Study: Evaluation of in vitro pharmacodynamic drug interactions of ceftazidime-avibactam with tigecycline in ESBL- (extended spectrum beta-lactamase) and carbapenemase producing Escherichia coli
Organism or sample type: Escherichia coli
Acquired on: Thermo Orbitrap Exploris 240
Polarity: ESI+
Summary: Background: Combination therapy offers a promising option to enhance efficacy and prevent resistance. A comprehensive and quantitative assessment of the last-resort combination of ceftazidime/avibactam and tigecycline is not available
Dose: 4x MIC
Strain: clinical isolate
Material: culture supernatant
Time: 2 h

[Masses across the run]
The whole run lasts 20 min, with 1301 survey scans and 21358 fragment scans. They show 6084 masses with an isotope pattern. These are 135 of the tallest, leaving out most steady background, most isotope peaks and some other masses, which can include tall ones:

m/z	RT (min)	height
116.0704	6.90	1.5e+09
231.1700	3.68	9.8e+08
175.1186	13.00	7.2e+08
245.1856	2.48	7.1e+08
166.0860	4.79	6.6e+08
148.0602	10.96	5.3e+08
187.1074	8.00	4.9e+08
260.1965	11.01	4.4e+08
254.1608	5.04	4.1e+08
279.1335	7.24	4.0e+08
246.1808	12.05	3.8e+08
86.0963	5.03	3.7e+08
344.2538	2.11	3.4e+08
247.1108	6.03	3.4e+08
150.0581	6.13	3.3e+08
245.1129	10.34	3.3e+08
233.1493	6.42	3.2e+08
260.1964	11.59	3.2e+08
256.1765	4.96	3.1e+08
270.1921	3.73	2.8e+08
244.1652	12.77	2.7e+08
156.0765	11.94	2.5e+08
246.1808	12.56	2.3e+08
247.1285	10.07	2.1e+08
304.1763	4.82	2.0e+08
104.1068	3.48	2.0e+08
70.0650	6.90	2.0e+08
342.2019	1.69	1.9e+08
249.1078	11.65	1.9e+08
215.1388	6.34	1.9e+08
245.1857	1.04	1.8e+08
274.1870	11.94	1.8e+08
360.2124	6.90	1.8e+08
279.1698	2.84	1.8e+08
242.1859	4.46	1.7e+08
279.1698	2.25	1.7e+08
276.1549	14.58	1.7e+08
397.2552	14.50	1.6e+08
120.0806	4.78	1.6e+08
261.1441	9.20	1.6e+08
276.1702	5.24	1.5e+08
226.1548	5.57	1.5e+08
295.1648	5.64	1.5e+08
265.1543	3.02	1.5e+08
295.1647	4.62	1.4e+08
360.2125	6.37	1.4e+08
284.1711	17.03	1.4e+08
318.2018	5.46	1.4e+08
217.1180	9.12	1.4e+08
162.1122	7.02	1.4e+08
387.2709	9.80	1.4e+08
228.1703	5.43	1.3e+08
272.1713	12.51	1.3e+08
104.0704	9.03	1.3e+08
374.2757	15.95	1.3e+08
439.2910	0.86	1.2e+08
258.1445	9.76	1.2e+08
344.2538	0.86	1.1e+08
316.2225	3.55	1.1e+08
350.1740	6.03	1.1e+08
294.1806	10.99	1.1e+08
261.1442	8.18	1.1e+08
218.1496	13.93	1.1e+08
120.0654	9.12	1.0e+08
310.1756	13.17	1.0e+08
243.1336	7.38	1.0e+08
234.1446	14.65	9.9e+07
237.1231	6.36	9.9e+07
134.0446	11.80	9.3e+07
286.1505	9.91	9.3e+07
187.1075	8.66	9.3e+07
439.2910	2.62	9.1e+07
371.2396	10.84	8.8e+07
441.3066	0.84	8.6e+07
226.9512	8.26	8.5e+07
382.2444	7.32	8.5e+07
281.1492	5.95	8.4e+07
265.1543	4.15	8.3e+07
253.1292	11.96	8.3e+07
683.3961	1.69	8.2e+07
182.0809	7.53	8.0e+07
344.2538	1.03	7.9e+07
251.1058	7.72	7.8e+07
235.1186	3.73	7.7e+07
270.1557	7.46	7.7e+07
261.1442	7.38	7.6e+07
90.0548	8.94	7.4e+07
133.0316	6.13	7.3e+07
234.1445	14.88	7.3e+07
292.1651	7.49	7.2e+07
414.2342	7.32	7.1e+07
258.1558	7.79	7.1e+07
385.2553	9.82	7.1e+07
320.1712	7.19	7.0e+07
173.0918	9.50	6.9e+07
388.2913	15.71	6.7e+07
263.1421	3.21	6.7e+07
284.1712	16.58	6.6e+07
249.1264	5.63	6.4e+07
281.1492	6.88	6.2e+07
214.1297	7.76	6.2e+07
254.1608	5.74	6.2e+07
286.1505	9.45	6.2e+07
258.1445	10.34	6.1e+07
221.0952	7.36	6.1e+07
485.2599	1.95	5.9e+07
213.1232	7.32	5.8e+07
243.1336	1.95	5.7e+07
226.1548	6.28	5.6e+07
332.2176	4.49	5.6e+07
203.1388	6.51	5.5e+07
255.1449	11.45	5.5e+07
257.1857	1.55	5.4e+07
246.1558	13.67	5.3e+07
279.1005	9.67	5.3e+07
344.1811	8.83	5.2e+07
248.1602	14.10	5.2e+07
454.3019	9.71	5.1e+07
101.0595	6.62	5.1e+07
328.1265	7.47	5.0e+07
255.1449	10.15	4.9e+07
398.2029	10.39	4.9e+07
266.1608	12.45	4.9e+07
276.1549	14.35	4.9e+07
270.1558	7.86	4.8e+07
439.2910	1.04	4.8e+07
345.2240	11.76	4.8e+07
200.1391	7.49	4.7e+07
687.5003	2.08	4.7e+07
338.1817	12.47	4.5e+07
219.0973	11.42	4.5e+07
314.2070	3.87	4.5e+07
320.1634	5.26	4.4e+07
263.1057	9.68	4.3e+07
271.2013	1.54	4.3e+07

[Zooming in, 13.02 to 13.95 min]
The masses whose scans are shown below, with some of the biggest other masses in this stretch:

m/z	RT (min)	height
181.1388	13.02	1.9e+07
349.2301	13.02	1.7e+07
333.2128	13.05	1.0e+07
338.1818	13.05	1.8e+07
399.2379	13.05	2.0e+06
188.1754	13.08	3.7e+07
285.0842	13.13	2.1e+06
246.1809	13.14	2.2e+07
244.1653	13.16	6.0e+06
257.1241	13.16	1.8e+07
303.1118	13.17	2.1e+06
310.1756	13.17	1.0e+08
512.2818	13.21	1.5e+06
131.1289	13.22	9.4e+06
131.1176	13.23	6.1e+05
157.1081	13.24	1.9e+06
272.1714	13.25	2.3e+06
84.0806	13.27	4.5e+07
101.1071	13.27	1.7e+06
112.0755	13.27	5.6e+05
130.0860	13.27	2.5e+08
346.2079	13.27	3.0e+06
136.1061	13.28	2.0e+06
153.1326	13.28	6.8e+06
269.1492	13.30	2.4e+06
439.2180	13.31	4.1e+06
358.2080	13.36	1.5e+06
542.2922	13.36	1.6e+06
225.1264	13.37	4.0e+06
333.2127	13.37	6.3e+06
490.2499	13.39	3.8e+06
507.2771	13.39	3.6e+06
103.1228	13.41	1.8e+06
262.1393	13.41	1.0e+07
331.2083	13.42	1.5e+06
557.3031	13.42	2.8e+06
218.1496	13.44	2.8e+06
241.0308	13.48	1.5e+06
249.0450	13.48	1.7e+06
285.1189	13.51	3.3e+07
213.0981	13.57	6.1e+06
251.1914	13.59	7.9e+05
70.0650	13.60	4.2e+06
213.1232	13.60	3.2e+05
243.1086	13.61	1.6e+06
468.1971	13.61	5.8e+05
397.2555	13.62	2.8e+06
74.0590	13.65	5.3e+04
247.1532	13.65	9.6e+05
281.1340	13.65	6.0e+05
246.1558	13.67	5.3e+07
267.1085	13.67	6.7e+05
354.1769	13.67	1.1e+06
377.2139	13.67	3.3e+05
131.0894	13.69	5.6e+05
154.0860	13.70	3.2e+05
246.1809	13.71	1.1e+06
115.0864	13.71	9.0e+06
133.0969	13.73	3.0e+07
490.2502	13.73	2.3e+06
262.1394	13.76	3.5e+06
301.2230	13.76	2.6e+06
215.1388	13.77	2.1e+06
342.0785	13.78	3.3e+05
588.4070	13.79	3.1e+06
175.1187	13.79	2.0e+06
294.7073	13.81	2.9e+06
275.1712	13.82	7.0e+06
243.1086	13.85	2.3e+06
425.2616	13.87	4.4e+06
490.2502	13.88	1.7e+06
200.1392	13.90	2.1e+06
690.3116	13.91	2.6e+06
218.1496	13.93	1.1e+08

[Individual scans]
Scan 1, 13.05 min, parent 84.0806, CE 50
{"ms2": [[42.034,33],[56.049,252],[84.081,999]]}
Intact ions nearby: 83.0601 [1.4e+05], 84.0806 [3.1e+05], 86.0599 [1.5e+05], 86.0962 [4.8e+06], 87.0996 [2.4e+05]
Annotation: Ion formula C5H10N+; adduct and structure open. (p = 1.00).
Fragment ions:
- 84.081: C5H10N+ precursor
- 56.049: C3H6N+ loss of C2H4
- 42.034: C2H4N+ loss of C3H6

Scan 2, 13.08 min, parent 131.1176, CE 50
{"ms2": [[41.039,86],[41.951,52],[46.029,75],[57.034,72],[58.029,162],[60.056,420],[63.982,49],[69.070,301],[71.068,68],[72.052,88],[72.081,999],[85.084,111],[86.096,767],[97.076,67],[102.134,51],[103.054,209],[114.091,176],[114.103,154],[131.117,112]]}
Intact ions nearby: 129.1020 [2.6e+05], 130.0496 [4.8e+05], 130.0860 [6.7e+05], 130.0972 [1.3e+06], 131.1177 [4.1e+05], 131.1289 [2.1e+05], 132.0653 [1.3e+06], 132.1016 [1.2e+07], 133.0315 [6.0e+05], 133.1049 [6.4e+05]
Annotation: Ion C6H15N2O+, likely [M+H]+ of C6H14N2O; structure open. (p = 0.97). Likely class: Carboxylic acids and derivatives.
Ranked candidates for C6H14N2O [M+H]+:
- N-(5-aminopentyl)formamide, NCCCCCNC=O, p=0.47
- N-(1-aminopentyl)formamide, CCCCC(N)NC=O, p=0.03
- not listed, p=0.50
Fragment ions:
- 131.117: C6H15N2O+ precursor
- 114.091: C6H12NO+ loss of NH3
- 97.076: C5H9N2+
- 86.096: C5H12N+ loss of CH3NO
- 72.081: C4H10N+ loss of C2H5NO
- 69.070: C5H9+ loss of CH6N2O
- 58.029: C2H4NO+ loss of C4H11N
- 57.034: C3H5O+ loss of C3H10N2
- 46.029: CH4NO+ loss of C5H11N
- 41.039: C3H5+ loss of C3H10N2O

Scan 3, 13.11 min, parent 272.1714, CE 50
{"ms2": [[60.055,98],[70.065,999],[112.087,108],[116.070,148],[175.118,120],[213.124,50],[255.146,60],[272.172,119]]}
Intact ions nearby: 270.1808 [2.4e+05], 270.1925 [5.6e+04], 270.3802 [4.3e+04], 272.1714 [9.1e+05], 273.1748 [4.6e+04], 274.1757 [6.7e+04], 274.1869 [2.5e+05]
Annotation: Ion C11H22N5O3+, likely [M+H]+ of C11H21N5O3; structure open. (p = 0.99). Likely class: Carboxylic acids and derivatives.
Ranked candidates for C11H21N5O3 [M+H]+:
- NC(N)=NCCCC(N)C(=O)N1CCCC1C(=O)O, p=0.40
- Prolylarginine, N=C(N)NCCCC(NC(=O)C1CCCN1)C(=O)O, p=0.07
- not listed, p=0.53
Fragment ions:
- 272.172: C11H22N5O3+ precursor
- 255.146: C11H19N4O3+ loss of NH3
- 213.124: C10H17N2O3+ loss of CH5N3
- 175.118: C6H15N4O2+ loss of C5H7NO
- 116.070: C5H10NO2+
- 112.087: C5H10N3+
- 70.065: C4H8N+

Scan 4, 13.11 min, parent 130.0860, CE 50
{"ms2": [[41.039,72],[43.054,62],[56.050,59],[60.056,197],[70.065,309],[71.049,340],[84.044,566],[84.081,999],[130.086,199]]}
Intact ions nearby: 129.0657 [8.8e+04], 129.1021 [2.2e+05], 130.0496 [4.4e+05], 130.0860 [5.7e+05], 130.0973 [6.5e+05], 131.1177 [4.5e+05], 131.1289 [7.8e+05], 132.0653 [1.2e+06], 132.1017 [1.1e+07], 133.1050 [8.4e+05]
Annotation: Ion C6H12NO2+, likely [M+H]+ of C6H11NO2; structure open. (p = 0.94). Likely class: Carboxylic acids and derivatives.
Ranked candidates for C6H11NO2 [M+H]+:
- Pipecolic acid, O=C(O)C1CCCCN1, p=0.33
- not listed, p=0.67
Fragment ions:
- 130.086: C6H12NO2+ precursor
- 84.081: C5H10N+ loss of CH2O2
- 84.044: C4H6NO+ loss of C2H6O
- 71.049: C4H7O+ loss of C2H5NO
- 70.065: C4H8N+ loss of C2H4O2
- 56.050: C3H6N+ loss of C3H6O2
- 43.054: C3H7+ loss of C3H5NO2
- 41.039: C3H5+ loss of C3H7NO2

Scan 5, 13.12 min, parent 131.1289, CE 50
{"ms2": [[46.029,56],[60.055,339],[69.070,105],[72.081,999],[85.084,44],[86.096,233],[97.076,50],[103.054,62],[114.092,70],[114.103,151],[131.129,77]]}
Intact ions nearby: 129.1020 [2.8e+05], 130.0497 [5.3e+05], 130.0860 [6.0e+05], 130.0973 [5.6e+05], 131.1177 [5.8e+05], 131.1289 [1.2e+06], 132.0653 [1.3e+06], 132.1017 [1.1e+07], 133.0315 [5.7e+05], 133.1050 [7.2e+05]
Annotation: C5H14N4, seen as [M+H]+; assigned to Agmatine, N=C(N)NCCCCN. (p = 0.91). Likely class: Organonitrogen compounds.
Ranked candidates for C5H14N4 [M+H]+:
- Agmatine, N=C(N)NCCCCN, p=0.91
- not listed, p=0.09
Fragment ions:
- 131.129: C5H15N4+ precursor
- 114.103: C5H12N3+ loss of NH3
- 72.081: C4H10N+ from *CCCCN

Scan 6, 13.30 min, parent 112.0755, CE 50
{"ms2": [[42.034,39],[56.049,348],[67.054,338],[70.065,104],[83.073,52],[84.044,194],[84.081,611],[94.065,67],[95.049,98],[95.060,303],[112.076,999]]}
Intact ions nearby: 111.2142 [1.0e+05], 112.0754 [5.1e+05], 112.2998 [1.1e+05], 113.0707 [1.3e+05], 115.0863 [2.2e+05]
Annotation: Ion formula C6H10NO+; adduct and structure open. (p = 1.00).
Fragment ions:
- 112.076: C6H10NO+ precursor
- 95.049: C6H7O+ loss of NH3
- 94.065: C6H8N+ loss of H2O
- 84.081: C5H10N+ loss of CO
- 84.044: C4H6NO+ loss of C2H4
- 70.065: C4H8N+ loss of C2H2O
- 67.054: C5H7+ loss of CH3NO
- 56.049: C3H6N+ loss of C3H4O
- 42.034: C2H4N+ loss of C4H6O

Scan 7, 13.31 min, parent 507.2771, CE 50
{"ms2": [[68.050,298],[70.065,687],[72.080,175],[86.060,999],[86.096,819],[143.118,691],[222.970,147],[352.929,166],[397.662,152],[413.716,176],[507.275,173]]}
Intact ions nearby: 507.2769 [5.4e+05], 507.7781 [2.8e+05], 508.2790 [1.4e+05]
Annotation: Ion formula C20H39N6O9+; adduct and structure open. This ion alone may not settle the call. (p = 0.94).
Fragment ions:
- 507.275: C20H39N6O9+ precursor
- 222.970: C3HN3O9+•
- 143.118: C7H15N2O+
- 86.096: C5H12N+
- 86.060: C4H8NO+
- 72.080: C4H10N+
- 70.065: C4H8N+
- 68.050: C4H6N+

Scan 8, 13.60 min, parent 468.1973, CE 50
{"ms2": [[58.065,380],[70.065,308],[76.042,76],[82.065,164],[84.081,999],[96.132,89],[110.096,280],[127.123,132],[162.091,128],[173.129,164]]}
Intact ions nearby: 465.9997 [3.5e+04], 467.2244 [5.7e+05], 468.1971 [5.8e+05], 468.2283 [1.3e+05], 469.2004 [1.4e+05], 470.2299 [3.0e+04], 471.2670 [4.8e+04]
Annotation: Formula candidates: C21H30N3O9+ 0.78. If right, neutral C21H29N3O9, [M+H]+. Under C21H30N3O9+: fragments: 173.129 C8H17N2O2+, 162.091 C10H12NO+, 127.123 C7H15N2+, 110.096 C7H12N+, 84.081 C5H10N+, 82.065 C5H8N+, 70.065 C4H8N+, 58.065 C3H8N+.

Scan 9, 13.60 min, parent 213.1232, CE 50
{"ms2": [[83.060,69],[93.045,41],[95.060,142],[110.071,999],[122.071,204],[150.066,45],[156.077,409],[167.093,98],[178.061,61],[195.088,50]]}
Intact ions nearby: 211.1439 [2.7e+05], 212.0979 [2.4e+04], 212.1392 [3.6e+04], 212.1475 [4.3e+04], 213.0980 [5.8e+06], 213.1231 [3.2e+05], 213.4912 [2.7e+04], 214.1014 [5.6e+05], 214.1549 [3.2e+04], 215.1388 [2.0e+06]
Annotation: Ion formula C10H17N2O3+; adduct and structure open. This scan alone may not settle the call. The spectrum may be mixed.

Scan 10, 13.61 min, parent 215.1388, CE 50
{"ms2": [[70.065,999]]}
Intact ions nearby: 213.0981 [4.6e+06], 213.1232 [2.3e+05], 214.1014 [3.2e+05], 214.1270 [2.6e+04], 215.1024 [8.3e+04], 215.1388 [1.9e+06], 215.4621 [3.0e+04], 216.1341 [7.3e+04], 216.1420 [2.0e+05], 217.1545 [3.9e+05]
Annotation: [M+H]+ of C10H18N2O3; probably H-Pro-Val-OH, CC(C)C(NC(=O)C1CCCN1)C(=O)O or a near isomer. (p = 0.77). Likely class: Carboxylic acids and derivatives.
Fragment ions:
- 70.065: C4H8N+

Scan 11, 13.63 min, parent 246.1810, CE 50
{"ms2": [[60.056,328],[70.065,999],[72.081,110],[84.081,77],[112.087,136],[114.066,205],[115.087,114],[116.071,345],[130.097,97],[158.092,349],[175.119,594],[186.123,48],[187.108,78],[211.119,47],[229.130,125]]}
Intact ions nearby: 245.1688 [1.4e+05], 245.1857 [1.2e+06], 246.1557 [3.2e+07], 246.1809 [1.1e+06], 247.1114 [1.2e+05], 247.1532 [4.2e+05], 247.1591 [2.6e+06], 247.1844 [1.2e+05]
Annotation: Ion C11H24N3O3+, likely [M+H]+ of C11H23N3O3; structure open. (p = 0.88) Likely class: Carboxylic acids and derivatives. The spectrum may be mixed.
Fragment ions:
- 187.108: C8H15N2O3+ loss of C3H9N
- 186.123: C8H16N3O2+ loss of C3H8O
- 158.092: C6H12N3O2+ loss of C5H12O
- 130.097: C5H12N3O+
- 116.071: C5H10NO2+
- 115.087: C5H11N2O+
- 114.066: C4H8N3O+
- 112.087: C5H10N3+
- 84.081: C5H10N+
- 72.081: C4H10N+
- 70.065: C4H8N+

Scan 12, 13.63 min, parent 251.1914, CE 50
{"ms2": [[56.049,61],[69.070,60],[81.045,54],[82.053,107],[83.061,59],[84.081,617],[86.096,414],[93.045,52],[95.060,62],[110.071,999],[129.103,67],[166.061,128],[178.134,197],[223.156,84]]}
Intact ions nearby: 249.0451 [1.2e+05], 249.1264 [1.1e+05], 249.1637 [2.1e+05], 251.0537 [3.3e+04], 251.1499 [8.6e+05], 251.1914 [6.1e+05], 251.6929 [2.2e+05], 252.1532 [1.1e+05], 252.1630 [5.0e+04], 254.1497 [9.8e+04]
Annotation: By mass alone: 86.096 C5H12N+. The spectrum may be mixed.

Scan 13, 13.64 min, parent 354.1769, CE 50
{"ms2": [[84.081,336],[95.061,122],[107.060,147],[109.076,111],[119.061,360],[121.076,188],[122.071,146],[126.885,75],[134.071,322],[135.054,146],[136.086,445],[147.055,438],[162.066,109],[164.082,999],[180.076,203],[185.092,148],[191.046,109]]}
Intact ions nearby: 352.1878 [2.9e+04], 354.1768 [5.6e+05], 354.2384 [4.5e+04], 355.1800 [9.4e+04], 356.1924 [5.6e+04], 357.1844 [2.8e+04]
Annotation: Ion C15H24N5O5+, likely [M+H]+ of C15H23N5O5; structure open. (p = 0.76).
Fragment ions:
- 191.046: C9H7N2O3+
- 185.092: C8H13N2O3+
- 180.076: C8H10N3O2+
- 164.082: C8H10N3O+
- 162.066: C8H8N3O+
- 147.055: C8H7N2O+
- 136.086: C7H10N3+
- 134.071: C7H8N3+
- 122.071: C6H8N3+
- 121.076: C7H9N2+
- 119.061: C7H7N2+
- 109.076: C6H9N2+
- 107.060: C6H7N2+
- 95.061: C5H7N2+
- 84.081: C5H10N+

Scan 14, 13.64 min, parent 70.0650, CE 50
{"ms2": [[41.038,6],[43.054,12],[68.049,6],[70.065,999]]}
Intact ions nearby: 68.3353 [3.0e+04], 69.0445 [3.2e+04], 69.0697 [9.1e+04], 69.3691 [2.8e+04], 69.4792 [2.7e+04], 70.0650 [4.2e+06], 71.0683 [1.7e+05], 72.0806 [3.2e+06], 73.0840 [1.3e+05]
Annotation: Ion formula C4H8N+; adduct and structure open. Possibly formed in the source. (p = 0.99).
Fragment ions:
- 70.065: C4H8N+ precursor
- 43.054: C3H7+ loss of HCN
- 41.038: C3H5+ loss of CH3N

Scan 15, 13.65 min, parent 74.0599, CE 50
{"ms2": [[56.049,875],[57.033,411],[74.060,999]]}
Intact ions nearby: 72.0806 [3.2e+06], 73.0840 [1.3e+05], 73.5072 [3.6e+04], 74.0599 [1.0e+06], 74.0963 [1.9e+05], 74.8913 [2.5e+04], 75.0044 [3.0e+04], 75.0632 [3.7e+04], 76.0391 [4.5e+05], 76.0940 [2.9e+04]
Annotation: Ion formula C3H8NO+; adduct and structure open. Possibly formed in the source. (p = 1.00).
Fragment ions:
- 74.060: C3H8NO+ precursor
- 57.033: C3H5O+ loss of NH3
- 56.049: C3H6N+ loss of H2O

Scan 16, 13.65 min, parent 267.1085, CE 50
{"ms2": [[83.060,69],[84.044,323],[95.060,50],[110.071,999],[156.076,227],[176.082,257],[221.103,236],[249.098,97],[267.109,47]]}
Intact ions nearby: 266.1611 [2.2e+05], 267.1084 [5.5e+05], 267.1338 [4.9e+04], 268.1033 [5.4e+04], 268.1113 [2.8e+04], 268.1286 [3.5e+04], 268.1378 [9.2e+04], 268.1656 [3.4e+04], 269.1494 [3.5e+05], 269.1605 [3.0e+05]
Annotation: Tentatively O=C1CCC(C(=O)NC(Cc2cnc[nH]2)C(=O)O)N1 or a related isomer (C11H14N4O4, [M+H]+). (p = 0.52).
Ranked candidates for C11H14N4O4 [M+H]+:
- O=C1CCC(C(=O)NC(Cc2cnc[nH]2)C(=O)O)N1, p=0.37
- not listed, p=0.63
Fragment ions:
- 267.109: C11H15N4O4+ precursor
- 249.098: C11H13N4O3+ loss of H2O
- 221.103: C10H13N4O2+ loss of CH2O2
- 176.082: C9H10N3O+ loss of C2H5NO3
- 156.076: C6H10N3O2+
- 110.071: C5H8N3+
- 95.060: C5H7N2+
- 84.044: C4H6NO+
- 83.060: C4H7N2+

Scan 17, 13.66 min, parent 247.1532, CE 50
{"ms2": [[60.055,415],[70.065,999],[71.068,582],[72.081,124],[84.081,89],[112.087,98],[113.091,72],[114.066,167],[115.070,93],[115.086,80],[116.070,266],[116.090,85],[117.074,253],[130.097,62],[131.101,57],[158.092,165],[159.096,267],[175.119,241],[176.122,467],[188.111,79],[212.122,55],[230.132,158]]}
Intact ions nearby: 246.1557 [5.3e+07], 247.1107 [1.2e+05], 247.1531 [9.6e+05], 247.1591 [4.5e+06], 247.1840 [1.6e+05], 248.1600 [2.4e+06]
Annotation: By mass alone: 158.092 C6H12N3O2+, 130.097 C5H12N3O+, 115.086 C5H11N2O+, 114.066 C4H8N3O+, 112.087 C5H10N3+, 84.081 C5H10N+, 72.081 C4H10N+, 70.065 C4H8N+. The spectrum may be mixed.

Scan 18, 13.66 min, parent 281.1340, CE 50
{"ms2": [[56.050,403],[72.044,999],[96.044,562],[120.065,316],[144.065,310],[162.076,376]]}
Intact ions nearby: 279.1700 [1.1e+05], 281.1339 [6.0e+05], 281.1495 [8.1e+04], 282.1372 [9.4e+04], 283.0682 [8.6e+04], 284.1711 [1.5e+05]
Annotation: Best ion formula, uncertain: C10H21N2O7+. This scan alone may not settle the call. (p = 0.80).
Ranked candidates for C10H20N2O7 [M+H]+:
- CC(O)C(N)C(=O)OC1OC(CO)C(O)C(O)C1N, p=0.11
- not listed, p=0.89
Fragment ions:
- 162.076: C6H12NO4+
- 144.065: C6H10NO3+
- 120.065: C4H10NO3+
- 96.044: C5H6NO+
- 72.044: C3H6NO+
- 56.050: C3H6N+

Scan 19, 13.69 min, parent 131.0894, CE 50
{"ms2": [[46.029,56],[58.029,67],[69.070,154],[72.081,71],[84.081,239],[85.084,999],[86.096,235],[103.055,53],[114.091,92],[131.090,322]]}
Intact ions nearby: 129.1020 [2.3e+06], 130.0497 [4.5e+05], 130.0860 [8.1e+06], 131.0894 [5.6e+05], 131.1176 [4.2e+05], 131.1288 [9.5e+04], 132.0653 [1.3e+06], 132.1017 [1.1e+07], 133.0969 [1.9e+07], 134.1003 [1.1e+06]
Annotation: Ion formula C6H12NO2+; adduct and structure open. What was isolated is the M+1 isotope of that ion.

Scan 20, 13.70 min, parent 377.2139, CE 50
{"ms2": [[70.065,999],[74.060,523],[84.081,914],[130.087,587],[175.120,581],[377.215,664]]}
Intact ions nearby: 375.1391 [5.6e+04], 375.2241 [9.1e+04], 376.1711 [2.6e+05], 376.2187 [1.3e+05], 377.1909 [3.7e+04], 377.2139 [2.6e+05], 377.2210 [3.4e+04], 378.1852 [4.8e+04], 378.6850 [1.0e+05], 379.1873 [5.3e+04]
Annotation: Ion C14H29N6O6+, likely [M+H]+ of C14H28N6O6; structure open. (p = 0.82). Likely class: Polypeptides. This scan alone may not settle the call.
Fragment ions:
- 377.215: C14H29N6O6+ precursor
- 175.120: C6H15N4O2+
- 130.087: C6H12NO2+
- 84.081: C5H10N+
- 74.060: C3H8NO+
- 70.065: C4H8N+

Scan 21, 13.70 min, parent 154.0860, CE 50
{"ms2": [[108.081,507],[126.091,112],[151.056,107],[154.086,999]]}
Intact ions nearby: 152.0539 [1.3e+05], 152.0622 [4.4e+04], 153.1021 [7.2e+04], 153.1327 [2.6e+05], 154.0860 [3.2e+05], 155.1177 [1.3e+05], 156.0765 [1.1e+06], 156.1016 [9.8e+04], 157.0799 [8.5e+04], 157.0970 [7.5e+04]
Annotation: Ion C8H12NO2+, likely [M+H]+ of C8H11NO2; structure open. (p = 0.79).
Fragment ions:
- 154.086: C8H12NO2+ precursor
- 126.091: C7H12NO+ loss of CO
- 108.081: C7H10N+ loss of CH2O2

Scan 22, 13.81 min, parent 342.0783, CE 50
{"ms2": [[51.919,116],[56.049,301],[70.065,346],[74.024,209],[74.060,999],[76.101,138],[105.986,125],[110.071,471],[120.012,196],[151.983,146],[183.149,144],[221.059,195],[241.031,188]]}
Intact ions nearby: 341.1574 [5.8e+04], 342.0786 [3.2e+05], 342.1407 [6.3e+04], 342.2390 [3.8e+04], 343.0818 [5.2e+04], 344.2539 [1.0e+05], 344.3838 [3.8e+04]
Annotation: Ion C10H20N3O6S2+, likely [M+H]+ of C10H19N3O6S2; structure open. (p = 0.94). Likely class: Carboxylic acids and derivatives.
Ranked candidates for C10H19N3O6S2 [M+H]+:
- CC(O)C(N)C(=O)NC(CSSCC(N)C(=O)O)C(=O)O (in silico), p=0.20
- not listed, p=0.80
Fragment ions:
- 241.031: C6H13N2O4S2+
- 221.059: C7H13N2O4S+
- 183.149: C10H19N2O+
- 151.983: C3H6NO2S2+
- 120.012: C3H6NO2S+
- 110.071: C5H8N3+
- 74.060: C3H8NO+
- 74.024: C2H4NO2+
- 70.065: C4H8N+
- 56.049: C3H6N+

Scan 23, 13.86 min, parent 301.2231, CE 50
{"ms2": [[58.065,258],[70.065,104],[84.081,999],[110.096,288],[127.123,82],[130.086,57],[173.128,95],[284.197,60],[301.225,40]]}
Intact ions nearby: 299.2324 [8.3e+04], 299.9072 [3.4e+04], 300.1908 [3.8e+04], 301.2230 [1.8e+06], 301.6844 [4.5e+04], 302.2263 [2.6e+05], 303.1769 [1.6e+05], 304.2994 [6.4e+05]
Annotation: Ion C14H29N4O3+, likely [M+H]+ of C14H28N4O3; structure open. (p = 0.85). Likely class: Carboxylic acids and derivatives.
Fragment ions:
- 301.225: C14H29N4O3+ precursor
- 284.197: C14H26N3O3+ loss of NH3
- 173.128: C8H17N2O2+
- 130.086: C6H12NO2+
- 127.123: C7H15N2+
- 110.096: C7H12N+
- 84.081: C5H10N+
- 70.065: C4H8N+
- 58.065: C3H8N+

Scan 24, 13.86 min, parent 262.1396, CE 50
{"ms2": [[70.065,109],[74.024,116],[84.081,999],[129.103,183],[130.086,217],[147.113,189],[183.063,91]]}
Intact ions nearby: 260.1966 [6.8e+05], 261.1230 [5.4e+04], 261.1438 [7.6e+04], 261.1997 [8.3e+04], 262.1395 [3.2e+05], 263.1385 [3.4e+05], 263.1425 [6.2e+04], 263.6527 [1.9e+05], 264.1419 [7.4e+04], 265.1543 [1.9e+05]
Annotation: Ion C10H20N3O5+, likely [M+H]+ of C10H19N3O5; structure open. (p = 0.99). Likely class: Carboxylic acids and derivatives.
Ranked candidates for C10H19N3O5 [M+H]+:
- Aspartylysine, NCCCCC(NC(=O)CC(N)C(=O)O)C(=O)O, p=0.48
- Alpha-Aspartyl-lysine, NCCCCC(NC(=O)C(N)CC(=O)O)C(=O)O, p=0.03
- not listed, p=0.49
Fragment ions:
- 147.113: C6H15N2O2+
- 130.086: C6H12NO2+
- 129.103: C6H13N2O+
- 84.081: C5H10N+
- 74.024: C2H4NO2+
- 70.065: C4H8N+

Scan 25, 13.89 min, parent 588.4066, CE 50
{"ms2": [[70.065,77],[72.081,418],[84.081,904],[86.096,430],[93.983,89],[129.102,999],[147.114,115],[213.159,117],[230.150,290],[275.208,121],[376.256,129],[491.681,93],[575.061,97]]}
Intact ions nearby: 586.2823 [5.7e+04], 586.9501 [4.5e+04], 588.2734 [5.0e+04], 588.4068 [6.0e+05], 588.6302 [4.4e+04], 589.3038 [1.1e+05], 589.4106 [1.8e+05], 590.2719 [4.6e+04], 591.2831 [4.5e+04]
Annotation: Ion C27H54N7O7+, likely [M+H]+ of C27H53N7O7; structure open. (p = 0.98). Likely class: Polypeptides.
Ranked candidates for C27H53N7O7 [M+H]+:
- CCC(C)C(NC(=O)C(N)C(C)C)C(=O)NC(C(=O)NC(CCCCN)C(=O)NC(CCCCN)C(=O)O)C(C)O (in silico), p=0.15
- not listed, p=0.85
Fragment ions:
- 275.208: C12H27N4O3+
- 230.150: C10H20N3O3+
- 213.159: C11H21N2O2+
- 147.114: C6H15N2O2+
- 129.102: C6H13N2O+
- 86.096: C5H12N+
- 84.081: C5H10N+
- 72.081: C4H10N+
- 70.065: C4H8N+

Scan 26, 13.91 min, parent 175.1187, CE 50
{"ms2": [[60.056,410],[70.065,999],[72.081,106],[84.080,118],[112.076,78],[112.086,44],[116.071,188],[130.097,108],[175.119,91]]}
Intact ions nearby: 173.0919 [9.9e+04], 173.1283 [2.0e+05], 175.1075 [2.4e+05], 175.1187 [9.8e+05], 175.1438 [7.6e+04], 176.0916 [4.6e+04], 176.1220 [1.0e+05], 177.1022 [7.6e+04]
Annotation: Putatively Arginine (C6H14N4O2, [M+H]+): N=C(N)NCCCC(N)C(=O)O.
Fragment ions:
- 175.119: C6H15N4O2+ precursor
- 130.097: C5H12N3O+ loss of CH3NO
- 116.071: C5H10NO2+ from *CCCC(N)C(=O)O
- 112.086: C5H10N3+ loss of CH5NO2
- 72.081: C4H10N+
- 70.065: C4H8N+

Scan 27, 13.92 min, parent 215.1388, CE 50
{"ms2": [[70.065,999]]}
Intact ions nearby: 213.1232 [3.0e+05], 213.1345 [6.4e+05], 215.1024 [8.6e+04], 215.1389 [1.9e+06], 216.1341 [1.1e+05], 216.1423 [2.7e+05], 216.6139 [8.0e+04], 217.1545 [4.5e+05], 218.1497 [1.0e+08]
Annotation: [M+H]+ of C10H18N2O3. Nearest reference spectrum H-Pro-Val-OH, N1CCCC1C(=O)NC(C(=O)O)C(C)C; the fit is partial, so an isomer is as likely. Belongs to Organic acids and derivatives > Carboxylic acids and derivatives.
Fragment ions:
- 70.065: C4H8N+

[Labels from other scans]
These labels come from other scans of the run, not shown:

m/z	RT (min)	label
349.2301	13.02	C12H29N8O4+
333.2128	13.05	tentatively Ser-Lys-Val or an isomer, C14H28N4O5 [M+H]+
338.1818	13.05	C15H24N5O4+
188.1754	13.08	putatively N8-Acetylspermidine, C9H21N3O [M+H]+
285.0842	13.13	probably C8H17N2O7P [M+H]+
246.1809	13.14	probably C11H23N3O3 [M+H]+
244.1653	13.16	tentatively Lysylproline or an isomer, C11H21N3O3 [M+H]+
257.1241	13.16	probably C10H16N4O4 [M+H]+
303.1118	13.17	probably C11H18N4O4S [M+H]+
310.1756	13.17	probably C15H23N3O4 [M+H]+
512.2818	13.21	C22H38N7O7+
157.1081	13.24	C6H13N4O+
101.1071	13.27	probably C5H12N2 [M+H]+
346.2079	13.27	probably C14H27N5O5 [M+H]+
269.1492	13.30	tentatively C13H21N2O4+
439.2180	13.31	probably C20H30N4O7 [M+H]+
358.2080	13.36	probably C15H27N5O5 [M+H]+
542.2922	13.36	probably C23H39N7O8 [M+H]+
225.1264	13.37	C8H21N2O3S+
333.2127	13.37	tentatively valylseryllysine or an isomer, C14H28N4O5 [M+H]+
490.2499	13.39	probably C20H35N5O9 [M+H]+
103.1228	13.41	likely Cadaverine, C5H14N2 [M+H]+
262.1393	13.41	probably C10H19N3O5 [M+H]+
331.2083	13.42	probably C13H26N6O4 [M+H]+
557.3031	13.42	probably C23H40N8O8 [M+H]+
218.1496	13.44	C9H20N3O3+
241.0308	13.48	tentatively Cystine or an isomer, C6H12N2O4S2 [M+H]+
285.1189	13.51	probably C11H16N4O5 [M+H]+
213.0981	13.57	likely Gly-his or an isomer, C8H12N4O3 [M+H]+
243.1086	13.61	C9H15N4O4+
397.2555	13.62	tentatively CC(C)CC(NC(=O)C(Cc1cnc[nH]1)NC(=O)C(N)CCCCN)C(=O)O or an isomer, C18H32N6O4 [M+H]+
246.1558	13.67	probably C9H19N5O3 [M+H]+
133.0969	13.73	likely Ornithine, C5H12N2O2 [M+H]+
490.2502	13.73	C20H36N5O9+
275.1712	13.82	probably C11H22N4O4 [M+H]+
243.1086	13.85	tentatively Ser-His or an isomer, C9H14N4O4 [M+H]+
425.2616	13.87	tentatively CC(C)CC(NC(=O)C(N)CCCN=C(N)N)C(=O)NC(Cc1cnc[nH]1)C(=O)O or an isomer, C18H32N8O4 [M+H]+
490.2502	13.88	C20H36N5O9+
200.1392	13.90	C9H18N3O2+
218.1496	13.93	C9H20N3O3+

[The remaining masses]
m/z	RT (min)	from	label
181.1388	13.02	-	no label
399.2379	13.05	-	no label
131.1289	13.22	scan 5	Agmatine, C5H14N4 [M+H]+
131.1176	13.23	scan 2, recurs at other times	probably C6H14N2O [M+H]+ (perhaps background, or a peak's tail)
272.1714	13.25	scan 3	probably C11H21N5O3 [M+H]+
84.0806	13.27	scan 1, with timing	probably [M+H-NH3]+ of the molecule that gives 101.1071 (C5H12N2)
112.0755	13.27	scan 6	C6H10NO+
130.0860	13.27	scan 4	probably C6H11NO2 [M+H]+
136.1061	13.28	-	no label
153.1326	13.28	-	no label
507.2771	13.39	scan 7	probably C20H39N6O9+
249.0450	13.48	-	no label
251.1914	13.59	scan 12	no label
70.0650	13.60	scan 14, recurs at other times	C4H8N+ (perhaps background, or a peak's tail)
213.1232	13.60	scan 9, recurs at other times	probably C10H17N2O3+ (the spectrum may be mixed) (perhaps background, or a peak's tail)
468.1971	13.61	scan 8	no label
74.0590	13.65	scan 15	C3H8NO+
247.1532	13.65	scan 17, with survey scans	probably an isotope peak of 246.1558
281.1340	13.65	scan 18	tentatively C10H21N2O7+
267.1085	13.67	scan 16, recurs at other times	tentatively O=C1CCC(C(=O)NC(Cc2cnc[nH]2)C(=O)O)N1 or an isomer, C11H14N4O4 [M+H]+ (perhaps background, or a peak's tail)
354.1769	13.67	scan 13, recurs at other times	probably C15H23N5O5 [M+H]+ (perhaps background, or a peak's tail)
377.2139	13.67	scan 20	probably C14H28N6O6 [M+H]+
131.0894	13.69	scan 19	perhaps an isotope peak of C6H12NO2+
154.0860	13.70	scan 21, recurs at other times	probably C8H11NO2 [M+H]+ (perhaps background, or a peak's tail)
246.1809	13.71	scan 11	probably C11H23N3O3 [M+H]+ (the spectrum may be mixed)
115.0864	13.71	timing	probably [M+H-H2O]+ of the molecule that gives 133.0969 (likely Ornithine)
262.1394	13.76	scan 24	probably C10H19N3O5 [M+H]+
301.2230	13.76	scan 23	probably C14H28N4O3 [M+H]+
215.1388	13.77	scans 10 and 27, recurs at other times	likely H-Pro-Val-OH or an isomer, C10H18N2O3 [M+H]+ (perhaps background, or a peak's tail)
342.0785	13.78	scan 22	probably C10H19N3O6S2 [M+H]+
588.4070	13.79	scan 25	probably C27H53N7O7 [M+H]+
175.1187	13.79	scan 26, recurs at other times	putatively Arginine, C6H14N4O2 [M+H]+ (perhaps background, or a peak's tail)
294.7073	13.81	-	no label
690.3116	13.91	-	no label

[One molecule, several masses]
- At 13.27 min, 2 masses probably come from one molecule, C5H12N2: 101.1071 [M+H]+ and 84.0806 [M+H-NH3]+.
- At 13.73 min, 2 masses probably come from one molecule, likely Ornithine (C5H12N2O2): 133.0969 [M+H]+ and 115.0864 [M+H-H2O]+.